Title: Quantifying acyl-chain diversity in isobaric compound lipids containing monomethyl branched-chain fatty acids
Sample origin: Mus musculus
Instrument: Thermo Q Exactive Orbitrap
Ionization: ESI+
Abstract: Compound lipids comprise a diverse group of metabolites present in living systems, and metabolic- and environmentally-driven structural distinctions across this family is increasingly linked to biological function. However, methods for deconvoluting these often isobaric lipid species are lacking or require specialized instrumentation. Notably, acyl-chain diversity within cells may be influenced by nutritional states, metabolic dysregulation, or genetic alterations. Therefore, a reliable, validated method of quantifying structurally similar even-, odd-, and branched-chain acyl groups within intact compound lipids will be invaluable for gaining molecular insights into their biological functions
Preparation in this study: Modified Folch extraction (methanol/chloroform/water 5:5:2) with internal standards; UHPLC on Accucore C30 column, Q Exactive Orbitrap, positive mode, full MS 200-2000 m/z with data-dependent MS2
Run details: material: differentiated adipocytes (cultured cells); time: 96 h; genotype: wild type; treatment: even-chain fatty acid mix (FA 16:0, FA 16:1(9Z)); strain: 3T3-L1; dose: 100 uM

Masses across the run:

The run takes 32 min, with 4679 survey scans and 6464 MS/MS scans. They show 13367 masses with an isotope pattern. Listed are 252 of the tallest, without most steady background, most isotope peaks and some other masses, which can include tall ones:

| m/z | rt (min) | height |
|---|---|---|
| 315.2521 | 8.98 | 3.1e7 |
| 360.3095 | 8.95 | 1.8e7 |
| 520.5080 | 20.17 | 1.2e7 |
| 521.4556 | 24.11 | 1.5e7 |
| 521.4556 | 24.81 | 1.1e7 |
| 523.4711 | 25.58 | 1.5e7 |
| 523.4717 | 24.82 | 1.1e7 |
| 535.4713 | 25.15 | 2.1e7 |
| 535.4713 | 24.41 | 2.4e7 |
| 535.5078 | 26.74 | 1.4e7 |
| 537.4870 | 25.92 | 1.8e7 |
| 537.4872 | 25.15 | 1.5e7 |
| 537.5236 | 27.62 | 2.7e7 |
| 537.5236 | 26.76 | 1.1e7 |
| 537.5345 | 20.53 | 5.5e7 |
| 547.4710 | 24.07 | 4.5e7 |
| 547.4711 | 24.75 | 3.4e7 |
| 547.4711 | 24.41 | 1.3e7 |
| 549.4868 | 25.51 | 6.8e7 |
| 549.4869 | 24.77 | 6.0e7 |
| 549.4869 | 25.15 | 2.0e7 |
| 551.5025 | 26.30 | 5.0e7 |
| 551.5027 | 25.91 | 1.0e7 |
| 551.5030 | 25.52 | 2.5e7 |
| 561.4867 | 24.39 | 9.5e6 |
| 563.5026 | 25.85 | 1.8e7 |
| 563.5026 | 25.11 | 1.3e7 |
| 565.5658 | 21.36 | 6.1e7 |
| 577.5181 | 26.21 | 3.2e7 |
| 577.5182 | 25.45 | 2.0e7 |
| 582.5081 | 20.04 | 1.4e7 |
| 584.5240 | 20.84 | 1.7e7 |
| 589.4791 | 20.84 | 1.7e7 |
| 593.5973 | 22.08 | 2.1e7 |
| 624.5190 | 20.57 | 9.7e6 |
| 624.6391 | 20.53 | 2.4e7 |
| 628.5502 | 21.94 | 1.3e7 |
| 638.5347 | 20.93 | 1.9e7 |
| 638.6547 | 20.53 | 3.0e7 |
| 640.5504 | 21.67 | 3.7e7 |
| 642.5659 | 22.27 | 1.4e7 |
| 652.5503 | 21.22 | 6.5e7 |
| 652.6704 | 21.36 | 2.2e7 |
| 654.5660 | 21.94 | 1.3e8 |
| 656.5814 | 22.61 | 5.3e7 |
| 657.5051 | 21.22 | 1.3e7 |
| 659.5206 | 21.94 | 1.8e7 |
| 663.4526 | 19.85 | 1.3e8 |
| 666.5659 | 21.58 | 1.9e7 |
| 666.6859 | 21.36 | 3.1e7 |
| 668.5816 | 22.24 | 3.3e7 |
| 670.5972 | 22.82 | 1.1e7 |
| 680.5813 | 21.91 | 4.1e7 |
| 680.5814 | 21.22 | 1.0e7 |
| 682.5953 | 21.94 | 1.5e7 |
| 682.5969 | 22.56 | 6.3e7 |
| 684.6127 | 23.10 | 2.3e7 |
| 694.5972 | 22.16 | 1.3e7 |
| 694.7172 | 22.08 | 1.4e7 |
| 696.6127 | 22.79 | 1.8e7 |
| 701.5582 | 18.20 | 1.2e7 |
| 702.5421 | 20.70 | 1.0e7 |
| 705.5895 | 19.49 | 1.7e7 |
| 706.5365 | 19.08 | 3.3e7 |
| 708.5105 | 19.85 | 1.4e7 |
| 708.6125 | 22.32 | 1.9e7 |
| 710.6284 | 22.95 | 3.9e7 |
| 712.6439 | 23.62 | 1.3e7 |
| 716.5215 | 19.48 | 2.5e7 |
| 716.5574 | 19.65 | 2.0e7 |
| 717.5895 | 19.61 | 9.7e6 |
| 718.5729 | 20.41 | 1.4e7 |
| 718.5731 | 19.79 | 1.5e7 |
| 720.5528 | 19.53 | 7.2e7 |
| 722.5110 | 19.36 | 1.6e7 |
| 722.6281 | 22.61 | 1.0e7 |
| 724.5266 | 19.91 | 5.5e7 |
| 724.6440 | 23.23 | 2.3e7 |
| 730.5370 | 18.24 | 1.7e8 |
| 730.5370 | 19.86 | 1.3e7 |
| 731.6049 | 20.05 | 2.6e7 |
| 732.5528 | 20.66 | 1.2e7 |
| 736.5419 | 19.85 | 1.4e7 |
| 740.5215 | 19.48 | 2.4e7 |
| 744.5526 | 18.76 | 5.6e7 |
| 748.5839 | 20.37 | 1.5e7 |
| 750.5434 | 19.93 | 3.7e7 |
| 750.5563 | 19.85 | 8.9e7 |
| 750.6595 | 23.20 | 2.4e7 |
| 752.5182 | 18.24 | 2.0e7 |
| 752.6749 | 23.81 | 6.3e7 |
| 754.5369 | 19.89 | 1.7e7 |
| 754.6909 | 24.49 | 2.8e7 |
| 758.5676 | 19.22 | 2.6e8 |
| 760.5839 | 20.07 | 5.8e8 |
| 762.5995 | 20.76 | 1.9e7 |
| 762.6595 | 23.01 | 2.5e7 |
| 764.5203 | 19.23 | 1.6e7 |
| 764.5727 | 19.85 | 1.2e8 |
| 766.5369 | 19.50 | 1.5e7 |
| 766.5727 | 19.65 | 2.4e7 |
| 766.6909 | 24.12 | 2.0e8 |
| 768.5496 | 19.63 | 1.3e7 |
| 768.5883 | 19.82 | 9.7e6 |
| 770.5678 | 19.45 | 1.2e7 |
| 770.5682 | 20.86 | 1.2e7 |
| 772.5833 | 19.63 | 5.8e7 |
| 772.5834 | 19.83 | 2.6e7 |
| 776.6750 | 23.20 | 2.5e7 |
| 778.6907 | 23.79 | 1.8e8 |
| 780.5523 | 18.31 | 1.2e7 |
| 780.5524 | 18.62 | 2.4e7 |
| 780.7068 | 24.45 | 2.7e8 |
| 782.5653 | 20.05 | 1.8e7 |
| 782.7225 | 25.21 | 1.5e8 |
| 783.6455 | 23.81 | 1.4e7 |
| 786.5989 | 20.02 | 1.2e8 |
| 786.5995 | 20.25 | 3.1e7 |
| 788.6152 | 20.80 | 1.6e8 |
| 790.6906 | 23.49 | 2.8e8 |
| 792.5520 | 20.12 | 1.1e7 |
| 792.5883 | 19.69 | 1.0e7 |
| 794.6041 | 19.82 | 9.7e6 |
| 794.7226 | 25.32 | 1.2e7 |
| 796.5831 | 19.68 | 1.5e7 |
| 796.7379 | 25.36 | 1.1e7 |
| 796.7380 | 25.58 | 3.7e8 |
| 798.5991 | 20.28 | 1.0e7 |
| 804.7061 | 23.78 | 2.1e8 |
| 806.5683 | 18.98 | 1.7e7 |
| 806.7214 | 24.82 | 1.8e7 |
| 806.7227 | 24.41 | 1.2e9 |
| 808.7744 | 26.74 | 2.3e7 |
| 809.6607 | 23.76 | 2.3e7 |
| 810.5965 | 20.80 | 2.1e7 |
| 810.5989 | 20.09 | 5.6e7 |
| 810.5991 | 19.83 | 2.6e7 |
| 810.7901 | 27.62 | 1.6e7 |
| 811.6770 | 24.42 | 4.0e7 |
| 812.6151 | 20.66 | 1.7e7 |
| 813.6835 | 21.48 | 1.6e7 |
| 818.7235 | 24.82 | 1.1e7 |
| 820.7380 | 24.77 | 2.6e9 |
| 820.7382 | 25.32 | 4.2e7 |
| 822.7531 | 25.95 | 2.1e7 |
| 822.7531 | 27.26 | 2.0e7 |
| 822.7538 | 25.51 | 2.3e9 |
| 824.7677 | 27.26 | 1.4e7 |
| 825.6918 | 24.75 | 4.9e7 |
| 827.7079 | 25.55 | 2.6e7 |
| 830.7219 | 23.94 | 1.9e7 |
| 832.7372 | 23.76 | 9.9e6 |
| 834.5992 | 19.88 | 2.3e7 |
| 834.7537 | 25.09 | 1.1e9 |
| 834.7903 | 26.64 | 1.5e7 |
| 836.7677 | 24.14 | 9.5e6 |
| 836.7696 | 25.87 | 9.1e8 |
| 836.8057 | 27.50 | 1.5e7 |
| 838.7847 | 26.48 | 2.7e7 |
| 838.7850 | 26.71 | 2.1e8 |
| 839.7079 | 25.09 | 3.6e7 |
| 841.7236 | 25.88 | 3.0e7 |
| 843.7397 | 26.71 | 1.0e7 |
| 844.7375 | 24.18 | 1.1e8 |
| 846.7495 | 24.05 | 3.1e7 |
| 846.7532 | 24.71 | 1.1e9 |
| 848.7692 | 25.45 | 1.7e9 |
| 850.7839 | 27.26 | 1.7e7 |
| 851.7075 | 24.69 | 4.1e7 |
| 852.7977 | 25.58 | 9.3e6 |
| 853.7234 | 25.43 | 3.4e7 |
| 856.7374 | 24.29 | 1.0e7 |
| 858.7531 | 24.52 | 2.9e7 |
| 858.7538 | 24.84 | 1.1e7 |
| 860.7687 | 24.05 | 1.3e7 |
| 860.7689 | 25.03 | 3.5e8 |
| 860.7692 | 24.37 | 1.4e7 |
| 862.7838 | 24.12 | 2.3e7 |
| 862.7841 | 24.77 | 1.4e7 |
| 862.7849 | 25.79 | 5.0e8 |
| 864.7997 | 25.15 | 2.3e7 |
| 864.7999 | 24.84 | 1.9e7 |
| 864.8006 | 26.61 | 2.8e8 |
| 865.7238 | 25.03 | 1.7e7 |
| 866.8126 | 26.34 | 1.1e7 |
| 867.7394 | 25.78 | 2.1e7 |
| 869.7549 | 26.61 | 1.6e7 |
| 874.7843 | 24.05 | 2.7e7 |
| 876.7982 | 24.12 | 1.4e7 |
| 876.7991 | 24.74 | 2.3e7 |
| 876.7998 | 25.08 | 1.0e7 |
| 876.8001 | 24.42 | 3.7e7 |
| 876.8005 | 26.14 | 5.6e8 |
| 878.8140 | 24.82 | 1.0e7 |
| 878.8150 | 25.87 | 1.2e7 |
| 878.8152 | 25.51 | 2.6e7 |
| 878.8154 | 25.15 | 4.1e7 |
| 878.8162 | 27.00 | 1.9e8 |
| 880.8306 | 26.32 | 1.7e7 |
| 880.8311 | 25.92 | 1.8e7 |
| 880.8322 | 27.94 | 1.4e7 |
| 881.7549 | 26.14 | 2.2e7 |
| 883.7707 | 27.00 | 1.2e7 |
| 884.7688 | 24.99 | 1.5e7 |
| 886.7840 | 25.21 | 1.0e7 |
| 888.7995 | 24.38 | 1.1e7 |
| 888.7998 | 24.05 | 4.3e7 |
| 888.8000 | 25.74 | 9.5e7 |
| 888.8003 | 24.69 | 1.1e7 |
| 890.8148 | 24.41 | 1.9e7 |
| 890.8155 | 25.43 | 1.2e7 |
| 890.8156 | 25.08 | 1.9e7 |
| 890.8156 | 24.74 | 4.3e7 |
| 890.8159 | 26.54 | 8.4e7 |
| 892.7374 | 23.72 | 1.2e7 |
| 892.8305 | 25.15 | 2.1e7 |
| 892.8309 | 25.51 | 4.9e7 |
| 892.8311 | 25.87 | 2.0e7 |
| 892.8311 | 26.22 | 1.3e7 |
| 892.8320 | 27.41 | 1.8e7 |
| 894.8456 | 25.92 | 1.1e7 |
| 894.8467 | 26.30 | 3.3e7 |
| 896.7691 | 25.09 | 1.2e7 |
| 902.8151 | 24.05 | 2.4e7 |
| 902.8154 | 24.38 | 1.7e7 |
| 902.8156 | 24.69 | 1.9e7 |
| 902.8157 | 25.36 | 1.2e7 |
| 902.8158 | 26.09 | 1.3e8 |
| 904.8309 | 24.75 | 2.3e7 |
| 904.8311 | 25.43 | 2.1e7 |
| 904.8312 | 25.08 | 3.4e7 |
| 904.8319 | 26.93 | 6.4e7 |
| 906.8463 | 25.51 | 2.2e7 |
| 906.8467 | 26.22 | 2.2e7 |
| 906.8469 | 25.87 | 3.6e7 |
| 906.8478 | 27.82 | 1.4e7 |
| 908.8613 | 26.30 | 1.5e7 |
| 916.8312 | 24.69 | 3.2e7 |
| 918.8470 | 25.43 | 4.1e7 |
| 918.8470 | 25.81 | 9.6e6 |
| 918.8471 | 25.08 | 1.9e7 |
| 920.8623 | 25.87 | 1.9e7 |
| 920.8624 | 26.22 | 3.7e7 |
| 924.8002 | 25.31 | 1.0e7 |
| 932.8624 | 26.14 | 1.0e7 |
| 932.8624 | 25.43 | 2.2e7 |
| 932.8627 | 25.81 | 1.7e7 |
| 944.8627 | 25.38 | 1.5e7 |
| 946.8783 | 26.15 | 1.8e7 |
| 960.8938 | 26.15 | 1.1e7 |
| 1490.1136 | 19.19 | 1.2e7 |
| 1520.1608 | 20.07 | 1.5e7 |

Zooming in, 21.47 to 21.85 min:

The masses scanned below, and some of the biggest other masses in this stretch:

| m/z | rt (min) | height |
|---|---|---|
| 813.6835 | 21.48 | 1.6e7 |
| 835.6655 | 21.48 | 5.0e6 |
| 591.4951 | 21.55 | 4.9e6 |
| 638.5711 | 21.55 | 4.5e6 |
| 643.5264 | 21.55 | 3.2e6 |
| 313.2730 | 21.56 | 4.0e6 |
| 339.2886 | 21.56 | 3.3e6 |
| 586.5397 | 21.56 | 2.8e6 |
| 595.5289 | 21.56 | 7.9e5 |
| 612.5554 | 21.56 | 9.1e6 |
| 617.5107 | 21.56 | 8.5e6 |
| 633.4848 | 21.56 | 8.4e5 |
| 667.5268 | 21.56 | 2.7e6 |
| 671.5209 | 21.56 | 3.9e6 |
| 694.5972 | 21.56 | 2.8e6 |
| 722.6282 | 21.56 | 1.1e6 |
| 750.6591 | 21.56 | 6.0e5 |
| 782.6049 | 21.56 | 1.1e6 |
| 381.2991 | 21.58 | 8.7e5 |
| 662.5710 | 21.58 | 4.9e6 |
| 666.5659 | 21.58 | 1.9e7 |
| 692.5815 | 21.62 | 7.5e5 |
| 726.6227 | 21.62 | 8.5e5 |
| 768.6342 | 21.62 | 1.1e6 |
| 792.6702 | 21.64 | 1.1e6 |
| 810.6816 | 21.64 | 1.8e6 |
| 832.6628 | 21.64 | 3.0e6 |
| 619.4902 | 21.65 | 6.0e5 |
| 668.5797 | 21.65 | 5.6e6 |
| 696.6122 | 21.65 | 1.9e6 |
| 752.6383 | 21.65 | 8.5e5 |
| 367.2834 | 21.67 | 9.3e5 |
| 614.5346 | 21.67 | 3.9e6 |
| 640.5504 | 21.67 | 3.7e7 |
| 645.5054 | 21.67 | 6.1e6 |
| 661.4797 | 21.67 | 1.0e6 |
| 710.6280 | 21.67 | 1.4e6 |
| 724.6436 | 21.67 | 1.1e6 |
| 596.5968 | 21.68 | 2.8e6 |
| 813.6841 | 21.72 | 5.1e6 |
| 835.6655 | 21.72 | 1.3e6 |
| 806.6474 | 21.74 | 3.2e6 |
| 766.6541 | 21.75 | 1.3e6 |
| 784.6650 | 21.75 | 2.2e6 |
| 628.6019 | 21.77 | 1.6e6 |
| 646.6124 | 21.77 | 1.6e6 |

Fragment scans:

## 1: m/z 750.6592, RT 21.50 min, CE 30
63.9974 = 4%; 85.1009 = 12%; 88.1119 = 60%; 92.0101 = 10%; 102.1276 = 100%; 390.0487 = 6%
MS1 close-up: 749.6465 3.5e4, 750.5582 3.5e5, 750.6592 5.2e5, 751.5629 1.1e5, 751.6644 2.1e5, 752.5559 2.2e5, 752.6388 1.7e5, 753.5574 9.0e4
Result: Formula only (level 4): ion C46H88NO6+; adduct uncertain.
Peaks: m/z 85.1009 C6H13+

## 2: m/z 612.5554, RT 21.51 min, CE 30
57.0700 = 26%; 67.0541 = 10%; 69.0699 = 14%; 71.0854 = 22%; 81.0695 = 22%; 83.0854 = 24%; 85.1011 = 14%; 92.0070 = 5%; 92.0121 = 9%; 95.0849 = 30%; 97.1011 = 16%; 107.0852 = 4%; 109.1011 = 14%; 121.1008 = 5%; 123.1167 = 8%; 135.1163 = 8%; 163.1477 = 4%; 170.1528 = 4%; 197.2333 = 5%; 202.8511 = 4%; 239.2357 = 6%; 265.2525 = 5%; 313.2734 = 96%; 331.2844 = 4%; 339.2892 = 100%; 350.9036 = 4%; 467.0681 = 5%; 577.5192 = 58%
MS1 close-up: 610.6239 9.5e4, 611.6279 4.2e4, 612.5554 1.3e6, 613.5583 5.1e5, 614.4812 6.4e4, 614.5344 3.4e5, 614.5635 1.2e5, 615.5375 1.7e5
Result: diacylglycerol; DG 16:0_18:1; C37H70O5; [M+NH4]+.
Peaks: m/z 577.5192 C37H69O4+ | m/z 339.2892 C21H39O3+ | m/z 331.2844 C19H39O4+ | m/z 313.2734 C19H37O3+ | m/z 265.2525 C18H33O+ | m/z 239.2357 C16H31O+ | m/z 163.1477 C12H19+ | m/z 135.1163 C10H15+ | m/z 123.1167 C9H15+ | m/z 121.1008 C9H13+ | m/z 109.1011 C8H13+ | m/z 97.1011 C7H13+ | m/z 95.0849 C7H11+ | m/z 85.1011 C6H13+ | m/z 83.0854 C6H11+ | m/z 81.0695 C6H9+ | m/z 71.0854 C5H11+ | m/z 69.0699 C5H9+ | m/z 67.0541 C5H7+ | m/z 57.0700 C4H9+

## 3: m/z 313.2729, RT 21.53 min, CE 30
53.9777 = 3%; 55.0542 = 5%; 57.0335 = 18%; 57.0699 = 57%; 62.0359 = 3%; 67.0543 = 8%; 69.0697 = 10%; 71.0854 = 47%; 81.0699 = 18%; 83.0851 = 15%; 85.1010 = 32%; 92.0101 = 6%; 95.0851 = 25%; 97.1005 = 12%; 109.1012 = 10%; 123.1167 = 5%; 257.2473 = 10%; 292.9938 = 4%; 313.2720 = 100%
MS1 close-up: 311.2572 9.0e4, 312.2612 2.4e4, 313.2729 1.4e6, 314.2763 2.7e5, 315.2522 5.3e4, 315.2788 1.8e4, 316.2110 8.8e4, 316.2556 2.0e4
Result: Comes out with scan 2, whose fragments include this mass, so it may be a piece formed before the scan. Without that clue: Ion formula C19H37O3+; adduct and structure open. (p = 1.00).
Peaks: m/z 313.2720 precursor | m/z 257.2473 C16H33O2+ | m/z 123.1167 C9H15+ | m/z 109.1012 C8H13+ | m/z 97.1005 C7H13+ | m/z 95.0851 C7H11+ | m/z 85.1010 C6H13+ | m/z 83.0851 C6H11+ | m/z 81.0699 C6H9+ | m/z 71.0854 C5H11+ | m/z 69.0697 C5H9+ | m/z 67.0543 C5H7+ | m/z 57.0699 C4H9+ | m/z 57.0335 C3H5O+ | m/z 55.0542 C4H7+

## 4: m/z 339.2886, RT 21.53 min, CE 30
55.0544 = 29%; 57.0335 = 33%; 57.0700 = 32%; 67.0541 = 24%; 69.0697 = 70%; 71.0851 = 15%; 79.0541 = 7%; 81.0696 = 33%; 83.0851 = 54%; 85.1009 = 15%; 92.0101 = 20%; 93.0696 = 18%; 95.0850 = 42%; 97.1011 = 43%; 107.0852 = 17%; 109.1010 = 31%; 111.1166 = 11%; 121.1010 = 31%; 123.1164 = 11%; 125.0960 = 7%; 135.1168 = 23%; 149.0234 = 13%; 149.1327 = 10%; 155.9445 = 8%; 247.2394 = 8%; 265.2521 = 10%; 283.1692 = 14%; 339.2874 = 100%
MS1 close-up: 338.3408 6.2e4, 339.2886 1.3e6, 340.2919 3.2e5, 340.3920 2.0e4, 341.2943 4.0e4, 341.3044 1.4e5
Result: Appears at about the same time as scan 2, whose fragments include this mass, so it may be a piece broken off in the ion source. From this scan alone: Ion formula C21H39O3+; adduct and structure open. Possibly formed in the source. (p = 1.00).
Peaks: m/z 339.2874 precursor | m/z 265.2521 C18H33O+ | m/z 149.1327 C11H17+ | m/z 135.1168 C10H15+ | m/z 125.0960 C8H13O+ | m/z 123.1164 C9H15+ | m/z 121.1010 C9H13+ | m/z 111.1166 C8H15+ | m/z 109.1010 C8H13+ | m/z 107.0852 C8H11+ | m/z 97.1011 C7H13+ | m/z 95.0850 C7H11+ | m/z 93.0696 C7H9+ | m/z 85.1009 C6H13+ | m/z 83.0851 C6H11+ | m/z 81.0696 C6H9+ | m/z 79.0541 C6H7+ | m/z 71.0851 C5H11+ | m/z 69.0697 C5H9+ | m/z 67.0541 C5H7+ | m/z 57.0700 C4H9+ | m/z 57.0335 C3H5O+ | m/z 55.0544 C4H7+

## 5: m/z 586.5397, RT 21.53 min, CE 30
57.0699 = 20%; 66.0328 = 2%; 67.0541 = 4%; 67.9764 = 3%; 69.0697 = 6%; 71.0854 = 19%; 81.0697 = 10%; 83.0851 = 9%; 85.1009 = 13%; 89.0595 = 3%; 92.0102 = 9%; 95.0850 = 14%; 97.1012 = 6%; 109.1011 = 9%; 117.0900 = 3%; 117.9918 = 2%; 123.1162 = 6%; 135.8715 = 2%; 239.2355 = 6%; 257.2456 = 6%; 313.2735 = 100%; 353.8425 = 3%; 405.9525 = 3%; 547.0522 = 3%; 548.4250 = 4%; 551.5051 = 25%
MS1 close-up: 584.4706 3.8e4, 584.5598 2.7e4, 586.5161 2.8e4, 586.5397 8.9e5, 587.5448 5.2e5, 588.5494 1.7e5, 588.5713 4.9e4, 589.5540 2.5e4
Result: DG 16:0_16:0, C35H68O5, [M+NH4]+; diacylglycerol by its class-specific fragments.
Peaks: m/z 313.2735 C19H37O3+ | m/z 239.2355 C16H31O+ | m/z 123.1162 C9H15+ | m/z 109.1011 C8H13+ | m/z 97.1012 C7H13+ | m/z 95.0850 C7H11+ | m/z 85.1009 C6H13+ | m/z 83.0851 C6H11+ | m/z 81.0697 C6H9+ | m/z 71.0854 C5H11+ | m/z 69.0697 C5H9+ | m/z 67.0541 C5H7+ | m/z 57.0699 C4H9+

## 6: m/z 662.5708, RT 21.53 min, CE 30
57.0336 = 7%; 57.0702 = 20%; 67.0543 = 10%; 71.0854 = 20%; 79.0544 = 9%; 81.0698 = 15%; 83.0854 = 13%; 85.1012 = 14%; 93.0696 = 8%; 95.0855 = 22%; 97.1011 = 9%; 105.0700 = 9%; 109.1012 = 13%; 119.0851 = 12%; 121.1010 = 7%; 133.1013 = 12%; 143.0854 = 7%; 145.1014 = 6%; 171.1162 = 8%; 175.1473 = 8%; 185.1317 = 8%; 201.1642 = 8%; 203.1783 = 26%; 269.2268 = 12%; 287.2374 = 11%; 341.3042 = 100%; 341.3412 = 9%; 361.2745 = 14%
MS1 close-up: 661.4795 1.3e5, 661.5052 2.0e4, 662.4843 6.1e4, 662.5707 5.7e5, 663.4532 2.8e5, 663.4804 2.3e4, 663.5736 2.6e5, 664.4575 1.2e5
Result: Best ion formula, uncertain: C41H76NO5+.
Peaks: m/z 361.2745 C26H35N+• | m/z 341.3412 C22H45O2+ | m/z 341.3042 C21H41O3+ | m/z 203.1783 C15H23+ | m/z 201.1642 C15H21+ | m/z 185.1317 C14H17+ | m/z 175.1473 C13H19+ | m/z 171.1162 C13H15+ | m/z 145.1014 C11H13+ | m/z 143.0854 C11H11+ | m/z 133.1013 C10H13+ | m/z 121.1010 C9H13+ | m/z 119.0851 C9H11+ | m/z 109.1012 C8H13+ | m/z 105.0700 C8H9+ | m/z 97.1011 C7H13+ | m/z 95.0855 C7H11+ | m/z 93.0696 C7H9+ | m/z 85.1012 C6H13+ | m/z 83.0854 C6H11+ | m/z 81.0698 C6H9+ | m/z 79.0544 C6H7+ | m/z 71.0854 C5H11+ | m/z 67.0543 C5H7+ | m/z 57.0702 C4H9+ | m/z 57.0336 C3H5O+

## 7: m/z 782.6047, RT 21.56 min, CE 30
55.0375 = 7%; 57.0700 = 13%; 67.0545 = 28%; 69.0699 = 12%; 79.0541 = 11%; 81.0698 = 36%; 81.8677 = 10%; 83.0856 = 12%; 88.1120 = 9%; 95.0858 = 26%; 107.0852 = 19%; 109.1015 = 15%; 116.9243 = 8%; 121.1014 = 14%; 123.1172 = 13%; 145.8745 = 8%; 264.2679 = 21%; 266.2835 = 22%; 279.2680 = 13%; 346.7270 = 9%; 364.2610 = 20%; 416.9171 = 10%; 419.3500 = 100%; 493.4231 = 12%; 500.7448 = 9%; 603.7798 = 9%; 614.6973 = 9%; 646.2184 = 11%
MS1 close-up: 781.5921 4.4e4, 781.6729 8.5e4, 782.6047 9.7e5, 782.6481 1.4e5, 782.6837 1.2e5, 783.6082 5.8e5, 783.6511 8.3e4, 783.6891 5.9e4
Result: Ion formula C45H85NO7P+; adduct and structure open. (p = 0.94). Likely class: Glycerophospholipids.
Peaks: m/z 493.4231 C31H57O4+ | m/z 419.3500 C27H47O3+ | m/z 364.2610 C18H39NO4P+ | m/z 279.2680 C19H35O+ | m/z 266.2835 C18H36N+ | m/z 264.2679 C18H34N+ | m/z 123.1172 C9H15+ | m/z 121.1014 C9H13+ | m/z 109.1015 C8H13+ | m/z 107.0852 C8H11+ | m/z 95.0858 C7H11+ | m/z 88.1120 C5H14N+ | m/z 83.0856 C6H11+ | m/z 81.0698 C6H9+ | m/z 79.0541 C6H7+ | m/z 69.0699 C5H9+ | m/z 67.0545 C5H7+ | m/z 57.0700 C4H9+

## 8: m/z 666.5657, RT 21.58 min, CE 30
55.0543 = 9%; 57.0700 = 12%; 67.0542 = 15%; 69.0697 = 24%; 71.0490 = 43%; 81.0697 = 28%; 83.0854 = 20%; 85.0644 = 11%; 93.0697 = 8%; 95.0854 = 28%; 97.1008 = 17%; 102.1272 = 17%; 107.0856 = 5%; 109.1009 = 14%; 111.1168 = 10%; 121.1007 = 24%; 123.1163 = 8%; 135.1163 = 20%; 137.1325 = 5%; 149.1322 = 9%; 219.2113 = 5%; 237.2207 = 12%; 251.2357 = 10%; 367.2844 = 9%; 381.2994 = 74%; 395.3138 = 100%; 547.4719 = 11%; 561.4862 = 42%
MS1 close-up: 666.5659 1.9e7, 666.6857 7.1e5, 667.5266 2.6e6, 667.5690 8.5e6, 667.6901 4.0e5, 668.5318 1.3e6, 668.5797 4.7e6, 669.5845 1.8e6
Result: Ion formula C40H76NO6+; adduct and structure open. (p = 0.98).
Peaks: m/z 561.4862 C36H65O4+ | m/z 547.4719 C35H63O4+ | m/z 395.3138 C24H43O4+ | m/z 381.2994 C23H41O4+ | m/z 367.2844 C22H39O4+ | m/z 251.2357 C17H31O+ | m/z 237.2207 C16H29O+ | m/z 149.1322 C11H17+ | m/z 137.1325 C10H17+ | m/z 135.1163 C10H15+ | m/z 123.1163 C9H15+ | m/z 121.1007 C9H13+ | m/z 111.1168 C8H15+ | m/z 109.1009 C8H13+ | m/z 107.0856 C8H11+ | m/z 97.1008 C7H13+ | m/z 95.0854 C7H11+ | m/z 93.0697 C7H9+ | m/z 85.0644 C5H9O+ | m/z 83.0854 C6H11+ | m/z 81.0697 C6H9+ | m/z 71.0490 C4H7O+ | m/z 69.0697 C5H9+ | m/z 67.0542 C5H7+ | m/z 57.0700 C4H9+ | m/z 55.0543 C4H7+

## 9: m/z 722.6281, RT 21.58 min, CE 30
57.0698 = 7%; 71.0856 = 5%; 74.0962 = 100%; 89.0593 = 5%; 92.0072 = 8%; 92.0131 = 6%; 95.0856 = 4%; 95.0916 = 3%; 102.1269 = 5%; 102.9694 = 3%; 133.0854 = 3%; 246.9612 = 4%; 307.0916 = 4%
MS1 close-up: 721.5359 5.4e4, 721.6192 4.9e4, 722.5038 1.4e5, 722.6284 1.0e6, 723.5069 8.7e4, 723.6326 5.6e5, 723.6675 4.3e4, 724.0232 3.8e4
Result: Formula candidates: C44H84NO6+, score 0.87. Assuming C44H84NO6+: assigned product ions: 95.0856 C7H11+, 71.0856 C5H11+, 57.0698 C4H9+. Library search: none.

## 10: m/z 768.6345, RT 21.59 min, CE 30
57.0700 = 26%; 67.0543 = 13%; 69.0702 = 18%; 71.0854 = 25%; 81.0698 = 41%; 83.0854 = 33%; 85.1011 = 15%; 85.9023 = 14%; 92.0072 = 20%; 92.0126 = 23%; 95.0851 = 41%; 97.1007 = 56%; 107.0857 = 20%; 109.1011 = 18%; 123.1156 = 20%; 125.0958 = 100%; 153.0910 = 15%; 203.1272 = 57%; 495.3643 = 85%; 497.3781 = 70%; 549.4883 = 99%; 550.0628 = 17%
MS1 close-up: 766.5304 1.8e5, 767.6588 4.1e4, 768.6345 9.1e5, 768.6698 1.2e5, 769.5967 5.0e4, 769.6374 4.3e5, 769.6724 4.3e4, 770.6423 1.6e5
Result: By mass alone: 153.0910 C9H13O2+, 125.0958 C8H13O+, 109.1011 C8H13+, 107.0857 C8H11+, 97.1007 C7H13+, 95.0851 C7H11+, 85.1011 C6H13+, 83.0854 C6H11+, 81.0698 C6H9+, 71.0854 C5H11+, 69.0702 C5H9+, 67.0543 C5H7+, 57.0700 C4H9+. No formula scored well. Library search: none.

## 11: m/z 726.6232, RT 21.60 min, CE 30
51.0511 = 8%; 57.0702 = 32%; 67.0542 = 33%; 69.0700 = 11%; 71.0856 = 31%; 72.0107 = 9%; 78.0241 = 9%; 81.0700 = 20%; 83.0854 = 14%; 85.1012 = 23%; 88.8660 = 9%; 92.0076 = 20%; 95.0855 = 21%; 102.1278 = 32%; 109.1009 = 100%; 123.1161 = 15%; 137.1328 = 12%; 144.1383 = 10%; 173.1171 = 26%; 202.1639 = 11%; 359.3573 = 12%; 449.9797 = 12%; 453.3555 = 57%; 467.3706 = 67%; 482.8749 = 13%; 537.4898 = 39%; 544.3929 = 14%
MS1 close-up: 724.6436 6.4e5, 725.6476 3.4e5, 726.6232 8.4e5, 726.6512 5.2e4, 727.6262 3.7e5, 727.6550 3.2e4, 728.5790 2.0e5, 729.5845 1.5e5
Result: Ion formula C43H84NO7+; adduct and structure open. (p = 0.98). Likely class: Glycerolipids.
Peaks: m/z 467.3706 C28H51O5+ | m/z 453.3555 C27H49O5+ | m/z 173.1171 C9H17O3+ | m/z 137.1328 C10H17+ | m/z 123.1161 C9H15+ | m/z 109.1009 C8H13+ | m/z 95.0855 C7H11+ | m/z 85.1012 C6H13+ | m/z 83.0854 C6H11+ | m/z 81.0700 C6H9+ | m/z 71.0856 C5H11+ | m/z 69.0700 C5H9+ | m/z 67.0542 C5H7+ | m/z 57.0702 C4H9+

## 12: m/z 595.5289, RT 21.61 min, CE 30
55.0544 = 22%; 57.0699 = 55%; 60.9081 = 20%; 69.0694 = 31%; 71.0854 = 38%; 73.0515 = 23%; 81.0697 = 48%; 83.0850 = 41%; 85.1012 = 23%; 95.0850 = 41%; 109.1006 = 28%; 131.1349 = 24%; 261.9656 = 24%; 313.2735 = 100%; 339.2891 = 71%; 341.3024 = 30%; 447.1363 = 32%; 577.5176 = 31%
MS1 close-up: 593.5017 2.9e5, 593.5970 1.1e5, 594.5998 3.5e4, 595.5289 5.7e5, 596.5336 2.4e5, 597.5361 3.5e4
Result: Elutes with scan 2, and together they fit one molecule, C37H70O5, as [M+NH4]+ there and [M+H]+ here. So this ion is probably C37H71O5+.
Peaks: m/z 577.5176 C37H69O4+ | m/z 339.2891 C21H39O3+ | m/z 313.2735 C19H37O3+ | m/z 109.1006 C8H13+ | m/z 95.0850 C7H11+ | m/z 85.1012 C6H13+ | m/z 83.0850 C6H11+ | m/z 81.0697 C6H9+ | m/z 71.0854 C5H11+ | m/z 69.0694 C5H9+ | m/z 57.0699 C4H9+ | m/z 55.0544 C4H7+

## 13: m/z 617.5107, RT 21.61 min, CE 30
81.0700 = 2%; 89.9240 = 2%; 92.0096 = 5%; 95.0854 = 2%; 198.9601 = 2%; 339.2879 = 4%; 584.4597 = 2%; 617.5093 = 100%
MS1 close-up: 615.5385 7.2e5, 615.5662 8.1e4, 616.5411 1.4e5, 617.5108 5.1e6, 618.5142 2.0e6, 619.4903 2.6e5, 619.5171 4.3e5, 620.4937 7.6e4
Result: Comes out with scan 2, and the two masses fit one molecule, C37H70O5, as [M+NH4]+ there and [M+Na]+ here. The ion is then C37H70NaO5+.
Peaks: m/z 617.5093 precursor | m/z 339.2879 C21H39O3+ | m/z 95.0854 C7H11+ | m/z 81.0700 C6H9+

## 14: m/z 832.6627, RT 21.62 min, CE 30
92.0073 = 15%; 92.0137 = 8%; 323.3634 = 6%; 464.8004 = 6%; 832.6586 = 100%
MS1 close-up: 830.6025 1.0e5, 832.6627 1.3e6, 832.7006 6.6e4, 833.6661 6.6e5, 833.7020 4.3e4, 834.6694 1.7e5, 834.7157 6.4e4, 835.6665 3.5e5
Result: Ion formula C48H91NNaO8+; adduct and structure open. This ion alone may not settle the call.

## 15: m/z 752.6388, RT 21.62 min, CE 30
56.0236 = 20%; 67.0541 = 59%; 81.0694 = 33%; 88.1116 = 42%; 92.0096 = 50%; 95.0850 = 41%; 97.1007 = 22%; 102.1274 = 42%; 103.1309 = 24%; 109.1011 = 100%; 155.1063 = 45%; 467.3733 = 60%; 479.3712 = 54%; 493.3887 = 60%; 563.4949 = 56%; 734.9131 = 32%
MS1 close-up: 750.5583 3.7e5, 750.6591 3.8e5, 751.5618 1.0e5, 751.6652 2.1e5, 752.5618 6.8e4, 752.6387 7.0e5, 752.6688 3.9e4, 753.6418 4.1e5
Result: Best ion formula, uncertain: C45H86NO7+. (p = 0.66).
Peaks: m/z 493.3887 C30H53O5+ | m/z 479.3712 C29H51O5+ | m/z 467.3733 C28H51O5+ | m/z 155.1063 C9H15O2+ | m/z 109.1011 C8H13+ | m/z 102.1274 C6H16N+ | m/z 97.1007 C7H13+ | m/z 95.0850 C7H11+ | m/z 88.1116 C5H14N+ | m/z 81.0694 C6H9+ | m/z 67.0541 C5H7+

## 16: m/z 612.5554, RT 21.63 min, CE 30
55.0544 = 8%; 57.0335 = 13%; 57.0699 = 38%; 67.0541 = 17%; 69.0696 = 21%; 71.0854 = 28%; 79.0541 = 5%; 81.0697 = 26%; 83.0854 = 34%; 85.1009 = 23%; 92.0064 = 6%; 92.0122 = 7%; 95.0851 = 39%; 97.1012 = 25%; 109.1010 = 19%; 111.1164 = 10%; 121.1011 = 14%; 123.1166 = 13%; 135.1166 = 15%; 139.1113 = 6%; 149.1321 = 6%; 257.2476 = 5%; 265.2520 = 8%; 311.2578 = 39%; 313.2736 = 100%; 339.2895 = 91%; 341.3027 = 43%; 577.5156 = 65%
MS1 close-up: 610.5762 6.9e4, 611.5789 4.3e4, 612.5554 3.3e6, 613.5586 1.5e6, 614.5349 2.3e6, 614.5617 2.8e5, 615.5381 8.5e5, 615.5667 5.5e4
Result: Level 3: DG 34:1 | C37H70O5 | [M+NH4]+.
Peaks: m/z 339.2895 C21H39O3+ | m/z 313.2736 C19H37O3+ | m/z 311.2578 C19H35O3+ | m/z 265.2520 C18H33O+ | m/z 257.2476 C16H33O2+ | m/z 149.1321 C11H17+ | m/z 139.1113 C9H15O+ | m/z 135.1166 C10H15+ | m/z 123.1166 C9H15+ | m/z 121.1011 C9H13+ | m/z 111.1164 C8H15+ | m/z 109.1010 C8H13+ | m/z 97.1012 C7H13+ | m/z 95.0851 C7H11+ | m/z 85.1009 C6H13+ | m/z 83.0854 C6H11+ | m/z 81.0697 C6H9+ | m/z 79.0541 C6H7+ | m/z 71.0854 C5H11+ | m/z 69.0696 C5H9+ | m/z 67.0541 C5H7+ | m/z 57.0699 C4H9+ | m/z 57.0335 C3H5O+ | m/z 55.0544 C4H7+

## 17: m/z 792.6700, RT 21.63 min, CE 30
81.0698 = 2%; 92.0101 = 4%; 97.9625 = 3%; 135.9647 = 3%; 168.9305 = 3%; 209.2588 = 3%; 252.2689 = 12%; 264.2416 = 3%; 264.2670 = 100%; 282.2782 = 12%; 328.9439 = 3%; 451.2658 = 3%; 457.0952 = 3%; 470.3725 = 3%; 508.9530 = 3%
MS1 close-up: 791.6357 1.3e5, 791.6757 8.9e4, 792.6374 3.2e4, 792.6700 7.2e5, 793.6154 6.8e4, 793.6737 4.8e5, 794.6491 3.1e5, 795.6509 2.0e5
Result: Probably HexCer 42:2;O2, C48H91NO8, as [M+H-H2O]+. (p = 0.79).
Peaks: m/z 282.2782 C18H36NO+ | m/z 264.2670 C18H34N+ | m/z 252.2689 C17H34N+

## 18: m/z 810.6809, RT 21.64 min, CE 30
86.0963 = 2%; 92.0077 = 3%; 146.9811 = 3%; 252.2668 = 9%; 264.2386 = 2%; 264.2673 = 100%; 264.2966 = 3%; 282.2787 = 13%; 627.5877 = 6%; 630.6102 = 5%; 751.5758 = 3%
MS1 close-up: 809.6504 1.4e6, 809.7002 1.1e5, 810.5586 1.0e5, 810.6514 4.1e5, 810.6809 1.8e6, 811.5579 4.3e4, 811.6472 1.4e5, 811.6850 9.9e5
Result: HexCer 18:1;O2/24:1, C48H91NO8, [M+H]+; hexosylceramide by its class-specific fragments. Double-bond positions are not determined.
Peaks: m/z 282.2787 C18H36NO+ | m/z 264.2673 C18H34N+

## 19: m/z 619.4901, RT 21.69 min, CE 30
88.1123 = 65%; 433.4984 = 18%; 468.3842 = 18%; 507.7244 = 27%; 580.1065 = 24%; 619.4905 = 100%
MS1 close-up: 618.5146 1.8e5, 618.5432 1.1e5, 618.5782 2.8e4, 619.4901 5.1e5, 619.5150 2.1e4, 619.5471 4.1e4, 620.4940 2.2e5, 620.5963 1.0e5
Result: Ion formula C36H68NaO6+; adduct and structure open. This ion alone may not settle the call.

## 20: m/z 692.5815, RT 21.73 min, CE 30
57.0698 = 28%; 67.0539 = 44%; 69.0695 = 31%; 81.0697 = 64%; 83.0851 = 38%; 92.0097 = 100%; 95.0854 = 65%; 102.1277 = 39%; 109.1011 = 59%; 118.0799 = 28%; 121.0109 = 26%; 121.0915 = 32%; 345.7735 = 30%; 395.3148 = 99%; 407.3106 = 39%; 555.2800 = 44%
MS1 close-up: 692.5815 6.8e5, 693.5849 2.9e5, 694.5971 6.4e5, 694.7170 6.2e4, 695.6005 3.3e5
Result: Best ion formula, uncertain: C42H78NO6+. (p = 0.81).
Peaks: m/z 395.3148 C24H43O4+ | m/z 109.1011 C8H13+ | m/z 95.0854 C7H11+ | m/z 83.0851 C6H11+ | m/z 81.0697 C6H9+ | m/z 69.0695 C5H9+ | m/z 67.0539 C5H7+ | m/z 57.0698 C4H9+

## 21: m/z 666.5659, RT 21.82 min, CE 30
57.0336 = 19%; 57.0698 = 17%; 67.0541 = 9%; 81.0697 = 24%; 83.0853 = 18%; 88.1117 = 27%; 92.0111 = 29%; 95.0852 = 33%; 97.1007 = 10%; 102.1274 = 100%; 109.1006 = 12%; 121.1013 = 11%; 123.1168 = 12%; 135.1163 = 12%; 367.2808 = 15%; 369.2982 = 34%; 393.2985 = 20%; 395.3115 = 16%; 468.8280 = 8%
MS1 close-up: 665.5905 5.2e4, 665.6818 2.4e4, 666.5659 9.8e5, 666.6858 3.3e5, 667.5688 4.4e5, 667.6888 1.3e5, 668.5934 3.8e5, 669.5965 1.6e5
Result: Best ion formula, uncertain: C40H76NO6+. (p = 0.82).
Peaks: m/z 393.2985 C24H41O4+ | m/z 369.2982 C22H41O4+ | m/z 135.1163 C10H15+ | m/z 123.1168 C9H15+ | m/z 121.1013 C9H13+ | m/z 109.1006 C8H13+ | m/z 97.1007 C7H13+ | m/z 95.0852 C7H11+ | m/z 83.0853 C6H11+ | m/z 81.0697 C6H9+ | m/z 67.0541 C5H7+ | m/z 57.0698 C4H9+ | m/z 57.0336 C3H5O+

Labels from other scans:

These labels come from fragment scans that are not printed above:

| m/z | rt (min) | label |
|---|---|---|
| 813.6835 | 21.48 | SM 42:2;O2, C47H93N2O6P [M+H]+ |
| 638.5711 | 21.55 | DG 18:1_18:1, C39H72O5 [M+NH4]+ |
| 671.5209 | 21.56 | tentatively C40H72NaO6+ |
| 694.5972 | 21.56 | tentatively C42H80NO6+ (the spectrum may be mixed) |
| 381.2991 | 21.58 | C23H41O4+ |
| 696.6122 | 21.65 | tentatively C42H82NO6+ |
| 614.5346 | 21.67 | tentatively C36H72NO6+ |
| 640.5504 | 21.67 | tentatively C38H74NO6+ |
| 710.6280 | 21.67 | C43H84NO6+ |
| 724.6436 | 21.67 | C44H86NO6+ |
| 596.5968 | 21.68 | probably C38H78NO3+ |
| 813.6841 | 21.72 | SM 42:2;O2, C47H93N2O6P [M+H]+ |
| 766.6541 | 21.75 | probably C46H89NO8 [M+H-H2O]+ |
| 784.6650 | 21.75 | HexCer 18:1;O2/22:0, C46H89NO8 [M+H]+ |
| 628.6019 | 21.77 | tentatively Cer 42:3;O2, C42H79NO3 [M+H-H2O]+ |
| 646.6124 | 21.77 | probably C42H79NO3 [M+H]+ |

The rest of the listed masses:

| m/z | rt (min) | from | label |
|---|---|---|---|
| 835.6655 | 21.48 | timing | probably [M+Na]+ of the molecule that gives 813.6835 (SM 42:2;O2) |
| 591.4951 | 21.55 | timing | probably [M+Na]+ of the molecule that gives 586.5397 (DG 16:0_16:0) |
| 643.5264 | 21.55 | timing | probably [M+Na]+ of the molecule that gives 638.5711 (DG 18:1_18:1) |
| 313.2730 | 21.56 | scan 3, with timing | C19H37O3+, probably an in-source fragment of the molecule that gives 612.5554 (DG 16:0_18:1) |
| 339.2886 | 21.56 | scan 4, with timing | C21H39O3+, probably an in-source fragment of the molecule that gives 612.5554 (DG 16:0_18:1) |
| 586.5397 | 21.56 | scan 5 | DG 16:0_16:0, C35H68O5 [M+NH4]+ |
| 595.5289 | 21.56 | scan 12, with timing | probably [M+H]+ of the molecule that gives 612.5554 (DG 16:0_18:1) |
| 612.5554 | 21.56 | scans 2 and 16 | DG 16:0_18:1, C37H70O5 [M+NH4]+ |
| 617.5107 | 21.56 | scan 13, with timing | probably [M+Na]+ of the molecule that gives 612.5554 (DG 16:0_18:1) |
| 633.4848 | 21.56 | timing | probably [M+K]+ of the molecule that gives 612.5554 (DG 16:0_18:1) |
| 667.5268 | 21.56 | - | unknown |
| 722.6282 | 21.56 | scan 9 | unknown |
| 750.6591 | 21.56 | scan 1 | C46H88NO6+ |
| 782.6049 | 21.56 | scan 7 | C45H85NO7P+ |
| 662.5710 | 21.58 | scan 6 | tentatively C41H76NO5+ |
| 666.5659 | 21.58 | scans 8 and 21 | C40H76NO6+ |
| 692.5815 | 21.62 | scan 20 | tentatively C42H78NO6+ |
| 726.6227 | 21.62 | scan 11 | C43H84NO7+ |
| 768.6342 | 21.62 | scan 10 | unknown |
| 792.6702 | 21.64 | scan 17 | likely HexCer 42:2;O2, C48H91NO8 [M+H-H2O]+ |
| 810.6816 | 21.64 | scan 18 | HexCer 18:1;O2/24:1, C48H91NO8 [M+H]+ |
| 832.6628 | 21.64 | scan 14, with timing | probably [M+Na]+ of the molecule that gives 810.6816 (HexCer 18:1;O2/24:1) |
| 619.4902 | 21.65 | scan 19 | probably C36H68NaO6+ |
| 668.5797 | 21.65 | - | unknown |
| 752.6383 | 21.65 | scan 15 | tentatively C45H86NO7+ |
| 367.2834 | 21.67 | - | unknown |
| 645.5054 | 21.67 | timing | probably [M+Na]+ of the molecule that gives 640.5504 (tentatively C38H70O6) |
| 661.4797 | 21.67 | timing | probably [M+K]+ of the molecule that gives 640.5504 (tentatively C38H70O6) |
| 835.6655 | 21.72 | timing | probably [M+Na]+ of the molecule that gives 813.6841 (SM 42:2;O2) |
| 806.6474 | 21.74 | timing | probably [M+Na]+ of the molecule that gives 784.6650 (HexCer 18:1;O2/22:0) |

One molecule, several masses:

- At 21.48 min, 2 masses probably come from one molecule, SM 42:2;O2 (C47H93N2O6P): 813.6835 [M+H]+ and 835.6655 [M+Na]+.
- At 21.55 min, 2 masses probably come from one molecule, DG 18:1_18:1 (C39H72O5): 638.5711 [M+NH4]+ and 643.5264 [M+Na]+.
- At 21.56 min, 6 masses probably come from one molecule, DG 16:0_18:1 (C37H70O5): 612.5554 [M+NH4]+, 595.5289 [M+H]+, 617.5107 [M+Na]+, 633.4848 [M+K]+, 313.2730 fragment and 339.2886 fragment.
- At 21.56 min, 2 masses probably come from one molecule, DG 16:0_16:0 (C35H68O5): 586.5397 [M+NH4]+ and 591.4951 [M+Na]+.
- At 21.64 min, 2 masses probably come from one molecule, HexCer 18:1;O2/24:1 (C48H91NO8): 810.6816 [M+H]+ and 832.6628 [M+Na]+.
- At 21.67 min, 3 masses probably come from one molecule, C38H70O6: 640.5504 [M+NH4]+, 645.5054 [M+Na]+ and 661.4797 [M+K]+.
- At 21.72 min, 2 masses probably come from one molecule, SM 42:2;O2 (C47H93N2O6P): 813.6841 [M+H]+ and 835.6655 [M+Na]+.
- At 21.75 min, 2 masses probably come from one molecule, HexCer 18:1;O2/22:0 (C46H89NO8): 784.6650 [M+H]+ and 806.6474 [M+Na]+.